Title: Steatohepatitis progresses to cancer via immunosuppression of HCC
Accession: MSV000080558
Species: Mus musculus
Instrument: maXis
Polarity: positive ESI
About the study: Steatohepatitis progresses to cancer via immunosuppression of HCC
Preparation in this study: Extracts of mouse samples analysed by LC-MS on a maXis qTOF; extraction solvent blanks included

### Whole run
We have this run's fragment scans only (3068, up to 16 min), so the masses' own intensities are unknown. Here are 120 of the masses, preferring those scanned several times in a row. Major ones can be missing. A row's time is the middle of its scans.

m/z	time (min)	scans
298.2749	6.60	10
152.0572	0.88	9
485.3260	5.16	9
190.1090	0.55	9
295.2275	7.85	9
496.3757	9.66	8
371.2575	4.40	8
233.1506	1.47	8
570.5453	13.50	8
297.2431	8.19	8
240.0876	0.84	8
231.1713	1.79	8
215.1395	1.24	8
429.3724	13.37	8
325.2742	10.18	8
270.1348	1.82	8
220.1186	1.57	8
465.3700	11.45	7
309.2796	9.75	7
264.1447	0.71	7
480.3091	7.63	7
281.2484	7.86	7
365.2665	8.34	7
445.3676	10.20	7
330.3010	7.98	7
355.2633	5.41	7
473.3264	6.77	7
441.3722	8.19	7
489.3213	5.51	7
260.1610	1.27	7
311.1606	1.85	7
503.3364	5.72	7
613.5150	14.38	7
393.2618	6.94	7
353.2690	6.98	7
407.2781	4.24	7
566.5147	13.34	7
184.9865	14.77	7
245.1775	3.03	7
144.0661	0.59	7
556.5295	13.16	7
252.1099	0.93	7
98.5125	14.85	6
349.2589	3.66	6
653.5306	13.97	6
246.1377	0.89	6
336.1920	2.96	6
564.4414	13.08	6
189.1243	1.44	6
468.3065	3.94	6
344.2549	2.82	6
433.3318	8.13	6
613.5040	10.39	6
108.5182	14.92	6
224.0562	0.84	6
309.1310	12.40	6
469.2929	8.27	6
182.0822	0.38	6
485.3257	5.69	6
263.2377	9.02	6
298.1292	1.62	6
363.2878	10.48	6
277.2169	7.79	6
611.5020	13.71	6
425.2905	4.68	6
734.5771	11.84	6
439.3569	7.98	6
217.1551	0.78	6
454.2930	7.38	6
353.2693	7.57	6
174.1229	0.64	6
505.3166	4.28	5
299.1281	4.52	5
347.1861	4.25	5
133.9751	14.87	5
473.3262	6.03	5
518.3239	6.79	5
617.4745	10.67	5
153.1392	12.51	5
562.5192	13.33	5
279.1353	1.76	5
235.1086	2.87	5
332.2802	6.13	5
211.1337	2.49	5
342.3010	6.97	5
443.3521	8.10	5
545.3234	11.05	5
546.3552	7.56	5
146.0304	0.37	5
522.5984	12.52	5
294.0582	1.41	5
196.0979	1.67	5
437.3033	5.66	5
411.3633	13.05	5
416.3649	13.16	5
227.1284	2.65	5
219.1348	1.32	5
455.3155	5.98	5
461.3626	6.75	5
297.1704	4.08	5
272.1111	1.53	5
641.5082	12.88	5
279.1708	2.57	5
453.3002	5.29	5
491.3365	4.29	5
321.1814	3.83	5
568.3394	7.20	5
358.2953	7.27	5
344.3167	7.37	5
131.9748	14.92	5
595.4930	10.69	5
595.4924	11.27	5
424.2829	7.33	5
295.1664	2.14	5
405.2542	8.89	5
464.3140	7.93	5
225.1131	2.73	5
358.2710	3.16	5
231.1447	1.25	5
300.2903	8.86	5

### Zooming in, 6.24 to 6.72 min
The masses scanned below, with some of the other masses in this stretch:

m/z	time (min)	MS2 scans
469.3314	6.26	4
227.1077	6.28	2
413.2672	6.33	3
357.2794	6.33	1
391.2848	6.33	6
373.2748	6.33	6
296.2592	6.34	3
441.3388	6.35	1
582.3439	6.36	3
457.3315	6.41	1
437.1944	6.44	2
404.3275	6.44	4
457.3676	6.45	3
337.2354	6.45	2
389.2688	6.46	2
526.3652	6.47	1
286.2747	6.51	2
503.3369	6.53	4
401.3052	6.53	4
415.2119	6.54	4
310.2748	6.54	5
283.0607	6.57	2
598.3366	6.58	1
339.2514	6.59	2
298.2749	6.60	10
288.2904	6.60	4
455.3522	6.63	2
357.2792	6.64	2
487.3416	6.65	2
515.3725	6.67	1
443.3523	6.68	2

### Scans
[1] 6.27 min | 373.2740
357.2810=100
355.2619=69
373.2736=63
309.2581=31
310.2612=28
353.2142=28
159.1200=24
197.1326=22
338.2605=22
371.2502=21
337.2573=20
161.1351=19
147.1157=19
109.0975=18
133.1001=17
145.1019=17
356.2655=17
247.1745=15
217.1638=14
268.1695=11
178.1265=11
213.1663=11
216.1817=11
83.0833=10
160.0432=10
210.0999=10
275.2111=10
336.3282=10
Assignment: Ion formula C24H37O3+; adduct and structure open.

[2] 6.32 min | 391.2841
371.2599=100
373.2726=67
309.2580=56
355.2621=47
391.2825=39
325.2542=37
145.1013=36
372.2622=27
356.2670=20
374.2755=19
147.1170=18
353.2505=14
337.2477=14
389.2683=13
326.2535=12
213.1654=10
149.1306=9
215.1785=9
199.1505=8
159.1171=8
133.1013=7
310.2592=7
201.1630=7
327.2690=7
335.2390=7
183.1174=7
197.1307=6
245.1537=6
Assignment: Ion formula C24H39O4+; adduct and structure open. Estimated probability 1.00. Likely class: Steroids and steroid derivatives.
Peak formulas, by exact mass:
- 133.1013: C10H13+
- 145.1013: C11H13+
- 147.1170: C11H15+
- 159.1171: C12H15+
- 183.1174: C14H15+
- 201.1630: C15H21+
- 213.1654: C16H21+
- 215.1785: C16H23+
- 245.1537: C16H21O2+
- 309.2580: C23H33+
- 325.2542: C23H33O+
- 327.2690: C23H35O+ loss of CH2O2 + H2O
- 355.2621: C24H35O2+ loss of 2 H2O
- 373.2726: C24H37O3+ loss of H2O
- 391.2825: C24H39O4+ (precursor)

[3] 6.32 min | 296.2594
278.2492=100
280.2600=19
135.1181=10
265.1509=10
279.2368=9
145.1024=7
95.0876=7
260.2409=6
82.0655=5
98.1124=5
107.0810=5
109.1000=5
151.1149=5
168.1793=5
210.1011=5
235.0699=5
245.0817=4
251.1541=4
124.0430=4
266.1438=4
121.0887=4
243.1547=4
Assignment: Ion formula C18H34NO2+; adduct and structure open. Estimated probability 1.00.
Peak formulas, by exact mass:
- 82.0655: C5H8N+
- 135.1181: C10H15+
- 145.1024: C11H13+
- 278.2492: C18H32NO+ loss of H2O

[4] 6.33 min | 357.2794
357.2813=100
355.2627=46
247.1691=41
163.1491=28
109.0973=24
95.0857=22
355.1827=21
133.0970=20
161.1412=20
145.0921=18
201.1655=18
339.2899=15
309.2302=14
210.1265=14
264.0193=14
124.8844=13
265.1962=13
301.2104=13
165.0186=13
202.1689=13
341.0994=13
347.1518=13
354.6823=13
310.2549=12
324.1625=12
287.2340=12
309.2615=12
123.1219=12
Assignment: Tentative composition C24H37O2+. Much of the strong signal is not assigned to this ion.

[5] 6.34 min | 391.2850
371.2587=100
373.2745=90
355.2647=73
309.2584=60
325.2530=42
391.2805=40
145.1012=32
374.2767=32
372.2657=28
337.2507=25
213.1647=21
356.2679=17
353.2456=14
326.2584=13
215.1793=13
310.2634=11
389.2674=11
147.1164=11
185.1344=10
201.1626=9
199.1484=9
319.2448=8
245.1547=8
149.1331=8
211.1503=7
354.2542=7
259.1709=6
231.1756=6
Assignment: Ion formula C24H39O4+; adduct and structure open. Estimated probability 1.00. Likely class: Steroids and steroid derivatives.
Peak formulas, by exact mass:
- 145.1012: C11H13+
- 147.1164: C11H15+
- 149.1331: C11H17+
- 185.1344: C14H17+
- 199.1484: C15H19+
- 201.1626: C15H21+
- 211.1503: C16H19+
- 213.1647: C16H21+
- 215.1793: C16H23+
- 231.1756: C16H23O+
- 245.1547: C16H21O2+
- 259.1709: C17H23O2+
- 309.2584: C23H33+
- 319.2448: C24H31+
- 325.2530: C23H33O+
- 337.2507: C24H33O+ loss of 3 H2O
- 355.2647: C24H35O2+ loss of 2 H2O
- 373.2745: C24H37O3+ loss of H2O

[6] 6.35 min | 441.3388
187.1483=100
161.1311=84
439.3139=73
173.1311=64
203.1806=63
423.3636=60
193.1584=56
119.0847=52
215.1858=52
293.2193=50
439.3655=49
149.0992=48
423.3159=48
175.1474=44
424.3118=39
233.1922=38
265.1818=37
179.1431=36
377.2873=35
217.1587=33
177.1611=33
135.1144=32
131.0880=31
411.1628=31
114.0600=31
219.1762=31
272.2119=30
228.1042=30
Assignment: Ion formula C29H45O3+; adduct and structure open. A better scan would help confirm this.

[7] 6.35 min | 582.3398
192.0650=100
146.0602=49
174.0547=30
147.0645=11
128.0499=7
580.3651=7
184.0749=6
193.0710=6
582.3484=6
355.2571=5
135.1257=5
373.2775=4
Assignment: Tentative composition C34H48NO7+. Estimated probability 0.51.
Peak formulas, by exact mass:
- 128.0499: C9H6N+
- 146.0602: C9H8NO+
- 174.0547: C10H8NO2+
- 184.0749: C12H10NO+
- 192.0650: C10H10NO3+
- 582.3484: C34H48NO7+ (precursor)

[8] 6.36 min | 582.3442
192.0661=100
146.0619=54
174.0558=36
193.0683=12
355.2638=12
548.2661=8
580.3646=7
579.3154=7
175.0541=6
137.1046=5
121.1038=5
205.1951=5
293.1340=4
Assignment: Likely formula C34H47NO7 ([M+H]+, ion C34H48NO7+). Estimated probability 0.91. Likely class: Steroids and steroid derivatives. A better scan would help confirm this.
Peak formulas, by exact mass:
- 174.0558: C10H8NO2+
- 192.0661: C10H10NO3+
- 205.1951: C15H25+
- 293.1340: C23H17+
- 355.2638: C24H35O2+
Chance of each structure for C34H47NO7 [M+H]+:
- CC(CCC(=O)O)C1CCC2C3C(O)CC4CC(OC(=O)CC5C(=O)Nc6ccccc65)CCC4(C)C3CC(O)C12C (in silico) (0.15)
- other (0.85)

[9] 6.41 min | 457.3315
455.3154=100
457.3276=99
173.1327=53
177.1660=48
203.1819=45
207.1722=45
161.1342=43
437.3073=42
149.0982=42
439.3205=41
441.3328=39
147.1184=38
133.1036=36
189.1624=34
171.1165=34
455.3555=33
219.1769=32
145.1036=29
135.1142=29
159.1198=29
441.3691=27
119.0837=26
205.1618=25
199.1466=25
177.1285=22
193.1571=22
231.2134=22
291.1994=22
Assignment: Mass differences fit H2O to 439.3205. Low-mass fragments fit 147.1184 C11H15+. Formula: undetermined. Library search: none.

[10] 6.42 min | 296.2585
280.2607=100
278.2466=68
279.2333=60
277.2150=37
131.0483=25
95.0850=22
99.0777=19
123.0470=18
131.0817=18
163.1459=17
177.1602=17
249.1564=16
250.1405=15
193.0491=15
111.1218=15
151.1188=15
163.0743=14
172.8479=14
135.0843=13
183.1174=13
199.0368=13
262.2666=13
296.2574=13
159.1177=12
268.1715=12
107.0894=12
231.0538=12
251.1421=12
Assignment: Ion formula C18H34NO2+; adduct and structure open. Much of the strong signal is not assigned to this ion.

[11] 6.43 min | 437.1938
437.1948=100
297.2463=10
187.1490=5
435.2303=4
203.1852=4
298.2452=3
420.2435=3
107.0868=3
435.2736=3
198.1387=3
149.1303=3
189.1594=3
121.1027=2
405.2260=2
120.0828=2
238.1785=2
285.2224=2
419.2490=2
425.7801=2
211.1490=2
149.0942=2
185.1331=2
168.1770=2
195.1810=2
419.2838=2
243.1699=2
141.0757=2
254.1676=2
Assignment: Tentative composition C24H30NaO6+. A better scan would help confirm this.

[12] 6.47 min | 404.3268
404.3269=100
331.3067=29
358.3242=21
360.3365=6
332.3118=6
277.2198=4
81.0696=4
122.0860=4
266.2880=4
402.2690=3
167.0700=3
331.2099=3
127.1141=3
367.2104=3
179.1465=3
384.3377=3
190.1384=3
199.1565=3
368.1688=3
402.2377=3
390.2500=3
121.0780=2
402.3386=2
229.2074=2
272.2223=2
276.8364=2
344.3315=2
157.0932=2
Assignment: Ion formula C24H42N3O2+; adduct and structure open. A better scan would help confirm this.

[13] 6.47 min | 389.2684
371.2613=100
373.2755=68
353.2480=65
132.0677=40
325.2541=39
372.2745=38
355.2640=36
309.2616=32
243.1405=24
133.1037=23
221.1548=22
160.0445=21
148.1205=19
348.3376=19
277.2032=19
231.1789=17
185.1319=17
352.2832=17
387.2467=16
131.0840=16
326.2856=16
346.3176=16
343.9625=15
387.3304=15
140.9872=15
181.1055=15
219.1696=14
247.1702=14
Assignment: Ion formula C24H37O4+; adduct and structure open.

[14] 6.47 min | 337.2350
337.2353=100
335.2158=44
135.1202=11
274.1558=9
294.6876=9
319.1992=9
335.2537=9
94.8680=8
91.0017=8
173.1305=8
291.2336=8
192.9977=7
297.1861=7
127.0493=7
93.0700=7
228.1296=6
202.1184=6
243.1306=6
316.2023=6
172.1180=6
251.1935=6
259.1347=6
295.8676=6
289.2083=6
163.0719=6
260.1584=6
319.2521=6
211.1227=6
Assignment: Low-mass fragments fit 93.0700 C7H9+. Formula: undetermined. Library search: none.

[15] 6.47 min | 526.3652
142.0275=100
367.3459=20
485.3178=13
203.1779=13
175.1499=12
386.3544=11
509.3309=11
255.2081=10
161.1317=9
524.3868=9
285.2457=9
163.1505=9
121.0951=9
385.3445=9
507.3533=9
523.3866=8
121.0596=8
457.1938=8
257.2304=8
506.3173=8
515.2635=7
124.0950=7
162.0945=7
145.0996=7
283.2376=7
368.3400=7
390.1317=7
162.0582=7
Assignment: Tentative composition C29H53NO5P+. A better scan would help confirm this. Estimated probability 0.69.
Peak formulas, by exact mass:
- 142.0275: C2H9NO4P+
- 161.1317: C12H17+
- 175.1499: C13H19+
- 385.3445: C27H45O+
Chance of each structure for C29H49O5P [M+NH4]+:
- COP(=O)(O)C(=O)OC1CCC2(C)C(=CCC3C2CCC2(C)C(C(C)CCCC(C)C)CCC32)C1 (0.13)
- other (0.87)

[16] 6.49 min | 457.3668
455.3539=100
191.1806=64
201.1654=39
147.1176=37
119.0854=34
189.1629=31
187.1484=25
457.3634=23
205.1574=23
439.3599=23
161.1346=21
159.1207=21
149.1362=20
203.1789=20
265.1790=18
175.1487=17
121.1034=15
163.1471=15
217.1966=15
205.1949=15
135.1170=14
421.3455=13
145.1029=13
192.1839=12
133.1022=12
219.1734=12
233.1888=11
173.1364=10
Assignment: Likely formula C30H48O3 ([M+H]+, ion C30H49O3+). Estimated probability 0.85. Likely class: Prenol lipids.
Peak formulas, by exact mass:
- 119.0854: C9H11+
- 133.1022: C10H13+
- 135.1170: C10H15+
- 147.1176: C11H15+
- 163.1471: C12H19+
- 175.1487: C13H19+
- 187.1484: C14H19+
- 189.1629: C14H21+
- 191.1806: C14H23+
- 201.1654: C15H21+
- 203.1789: C15H23+
- 205.1949: C15H25+
- 217.1966: C16H25+
- 219.1734: C15H23O+
- 233.1888: C16H25O+
- 265.1790: C16H25O3+
- 421.3455: C30H45O+ loss of 2 H2O
- 439.3599: C30H47O2+ loss of H2O
- 457.3634: C30H49O3+ (precursor)

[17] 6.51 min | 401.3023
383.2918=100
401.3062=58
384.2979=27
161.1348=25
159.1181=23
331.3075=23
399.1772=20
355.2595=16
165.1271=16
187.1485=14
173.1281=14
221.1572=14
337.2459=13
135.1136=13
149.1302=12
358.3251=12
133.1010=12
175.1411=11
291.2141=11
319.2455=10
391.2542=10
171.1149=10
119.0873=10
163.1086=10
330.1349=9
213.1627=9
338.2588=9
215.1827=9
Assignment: Ion formula C26H41O3+; adduct and structure open. A better scan would help confirm this.

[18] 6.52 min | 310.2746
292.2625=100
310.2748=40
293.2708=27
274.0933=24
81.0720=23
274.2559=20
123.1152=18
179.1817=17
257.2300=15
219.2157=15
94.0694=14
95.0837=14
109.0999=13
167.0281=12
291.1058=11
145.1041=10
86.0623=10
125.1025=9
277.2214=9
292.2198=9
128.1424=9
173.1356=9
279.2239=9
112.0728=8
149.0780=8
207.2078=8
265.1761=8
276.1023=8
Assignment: Ion formula C19H36NO2+; adduct and structure open.

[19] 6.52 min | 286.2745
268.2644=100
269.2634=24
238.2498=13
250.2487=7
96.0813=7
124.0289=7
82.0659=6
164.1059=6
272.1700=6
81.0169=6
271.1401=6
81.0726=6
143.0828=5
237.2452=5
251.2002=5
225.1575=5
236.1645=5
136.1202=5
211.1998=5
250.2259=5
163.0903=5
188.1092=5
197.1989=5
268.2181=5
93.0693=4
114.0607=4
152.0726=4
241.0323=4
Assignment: Likely formula C17H35NO2 ([M+H]+, ion C17H36NO2+). Estimated probability 0.84.
Peak formulas, by exact mass:
- 82.0659: C5H8N+
- 93.0693: C7H9+
- 96.0813: C6H10N+
- 268.2644: C17H34NO+ loss of H2O

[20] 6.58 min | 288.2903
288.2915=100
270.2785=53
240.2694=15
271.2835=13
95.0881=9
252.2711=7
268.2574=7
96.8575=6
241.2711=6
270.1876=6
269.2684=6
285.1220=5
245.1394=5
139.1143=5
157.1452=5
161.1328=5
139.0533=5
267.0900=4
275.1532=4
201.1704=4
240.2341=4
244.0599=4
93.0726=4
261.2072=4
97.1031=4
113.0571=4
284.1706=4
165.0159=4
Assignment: Ion formula C17H38NO2+; adduct and structure open. Estimated probability 0.99.
Peak formulas, by exact mass:
- 240.2341: C15H30NO+
- 240.2694: C16H34N+ loss of CH4O2
- 252.2711: C17H34N+ loss of 2 H2O
- 270.2785: C17H36NO+ loss of H2O
- 288.2915: C17H38NO2+ (precursor)

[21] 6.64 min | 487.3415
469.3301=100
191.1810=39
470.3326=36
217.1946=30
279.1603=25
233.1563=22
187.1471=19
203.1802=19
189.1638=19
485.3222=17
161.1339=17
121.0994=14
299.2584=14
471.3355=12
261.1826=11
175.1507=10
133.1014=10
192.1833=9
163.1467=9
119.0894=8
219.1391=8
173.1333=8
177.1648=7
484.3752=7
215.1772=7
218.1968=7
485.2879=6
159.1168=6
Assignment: Ion formula C30H47O5+; adduct and structure open. Estimated probability 0.94.
Peak formulas, by exact mass:
- 133.1014: C10H13+
- 159.1168: C12H15+
- 161.1339: C12H17+
- 173.1333: C13H17+
- 177.1648: C13H21+
- 187.1471: C14H19+
- 189.1638: C14H21+
- 191.1810: C14H23+
- 203.1802: C15H23+
- 217.1946: C16H25+
- 219.1391: C14H19O2+
- 279.1603: C16H23O4+
- 299.2584: C18H35O3+
- 469.3301: C30H45O4+ loss of H2O

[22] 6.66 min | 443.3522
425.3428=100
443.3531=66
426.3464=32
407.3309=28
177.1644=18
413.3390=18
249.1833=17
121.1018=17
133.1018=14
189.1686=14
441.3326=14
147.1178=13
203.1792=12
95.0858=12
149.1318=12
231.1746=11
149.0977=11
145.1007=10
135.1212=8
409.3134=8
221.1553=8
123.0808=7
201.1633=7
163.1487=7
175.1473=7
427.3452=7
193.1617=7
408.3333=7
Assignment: Ion formula C29H47O3+; adduct and structure open. Estimated probability 1.00.
Peak formulas, by exact mass:
- 95.0858: C7H11+
- 121.1018: C9H13+
- 123.0808: C8H11O+
- 133.1018: C10H13+
- 145.1007: C11H13+
- 147.1178: C11H15+
- 149.0977: C10H13O+
- 149.1318: C11H17+
- 163.1487: C12H19+
- 175.1473: C13H19+
- 177.1644: C13H21+
- 201.1633: C15H21+
- 203.1792: C15H23+
- 221.1553: C14H21O2+
- 231.1746: C16H23O+
- 407.3309: C29H43O+ loss of 2 H2O
- 409.3134: C28H41O2+
- 413.3390: C28H45O2+ loss of CH2O
- 425.3428: C29H45O2+ loss of H2O
- 443.3531: C29H47O3+ (precursor)

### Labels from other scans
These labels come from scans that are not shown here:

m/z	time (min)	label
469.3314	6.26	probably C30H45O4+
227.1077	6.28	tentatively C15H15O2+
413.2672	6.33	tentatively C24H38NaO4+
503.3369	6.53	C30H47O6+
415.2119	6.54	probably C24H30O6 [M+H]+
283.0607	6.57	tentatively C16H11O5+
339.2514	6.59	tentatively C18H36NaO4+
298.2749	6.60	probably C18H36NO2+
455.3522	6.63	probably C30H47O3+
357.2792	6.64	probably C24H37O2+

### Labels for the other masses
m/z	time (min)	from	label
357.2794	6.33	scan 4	tentatively C24H37O2+ (the spectrum may be mixed)
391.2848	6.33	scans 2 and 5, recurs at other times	C24H39O4+ (perhaps background, or a peak's tail)
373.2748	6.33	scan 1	probably C24H37O3+
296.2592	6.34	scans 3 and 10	C18H34NO2+
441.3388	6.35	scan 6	probably C29H45O3+
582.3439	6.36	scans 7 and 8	probably C34H47NO7 [M+H]+
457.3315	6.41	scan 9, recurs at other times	unknown (perhaps background, or a peak's tail)
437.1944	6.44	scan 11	tentatively C24H30NaO6+
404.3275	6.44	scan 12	probably C24H42N3O2+
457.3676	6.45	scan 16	probably C30H48O3 [M+H]+
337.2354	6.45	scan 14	unknown
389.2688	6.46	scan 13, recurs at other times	probably C24H37O4+ (perhaps background, or a peak's tail)
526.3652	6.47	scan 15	tentatively C29H53NO5P+
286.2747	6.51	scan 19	probably C17H35NO2 [M+H]+
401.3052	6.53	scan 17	probably C26H41O3+
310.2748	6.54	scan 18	probably C19H36NO2+
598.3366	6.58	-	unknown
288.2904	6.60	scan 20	C17H38NO2+
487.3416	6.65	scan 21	C30H47O5+
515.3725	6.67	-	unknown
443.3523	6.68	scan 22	C29H47O3+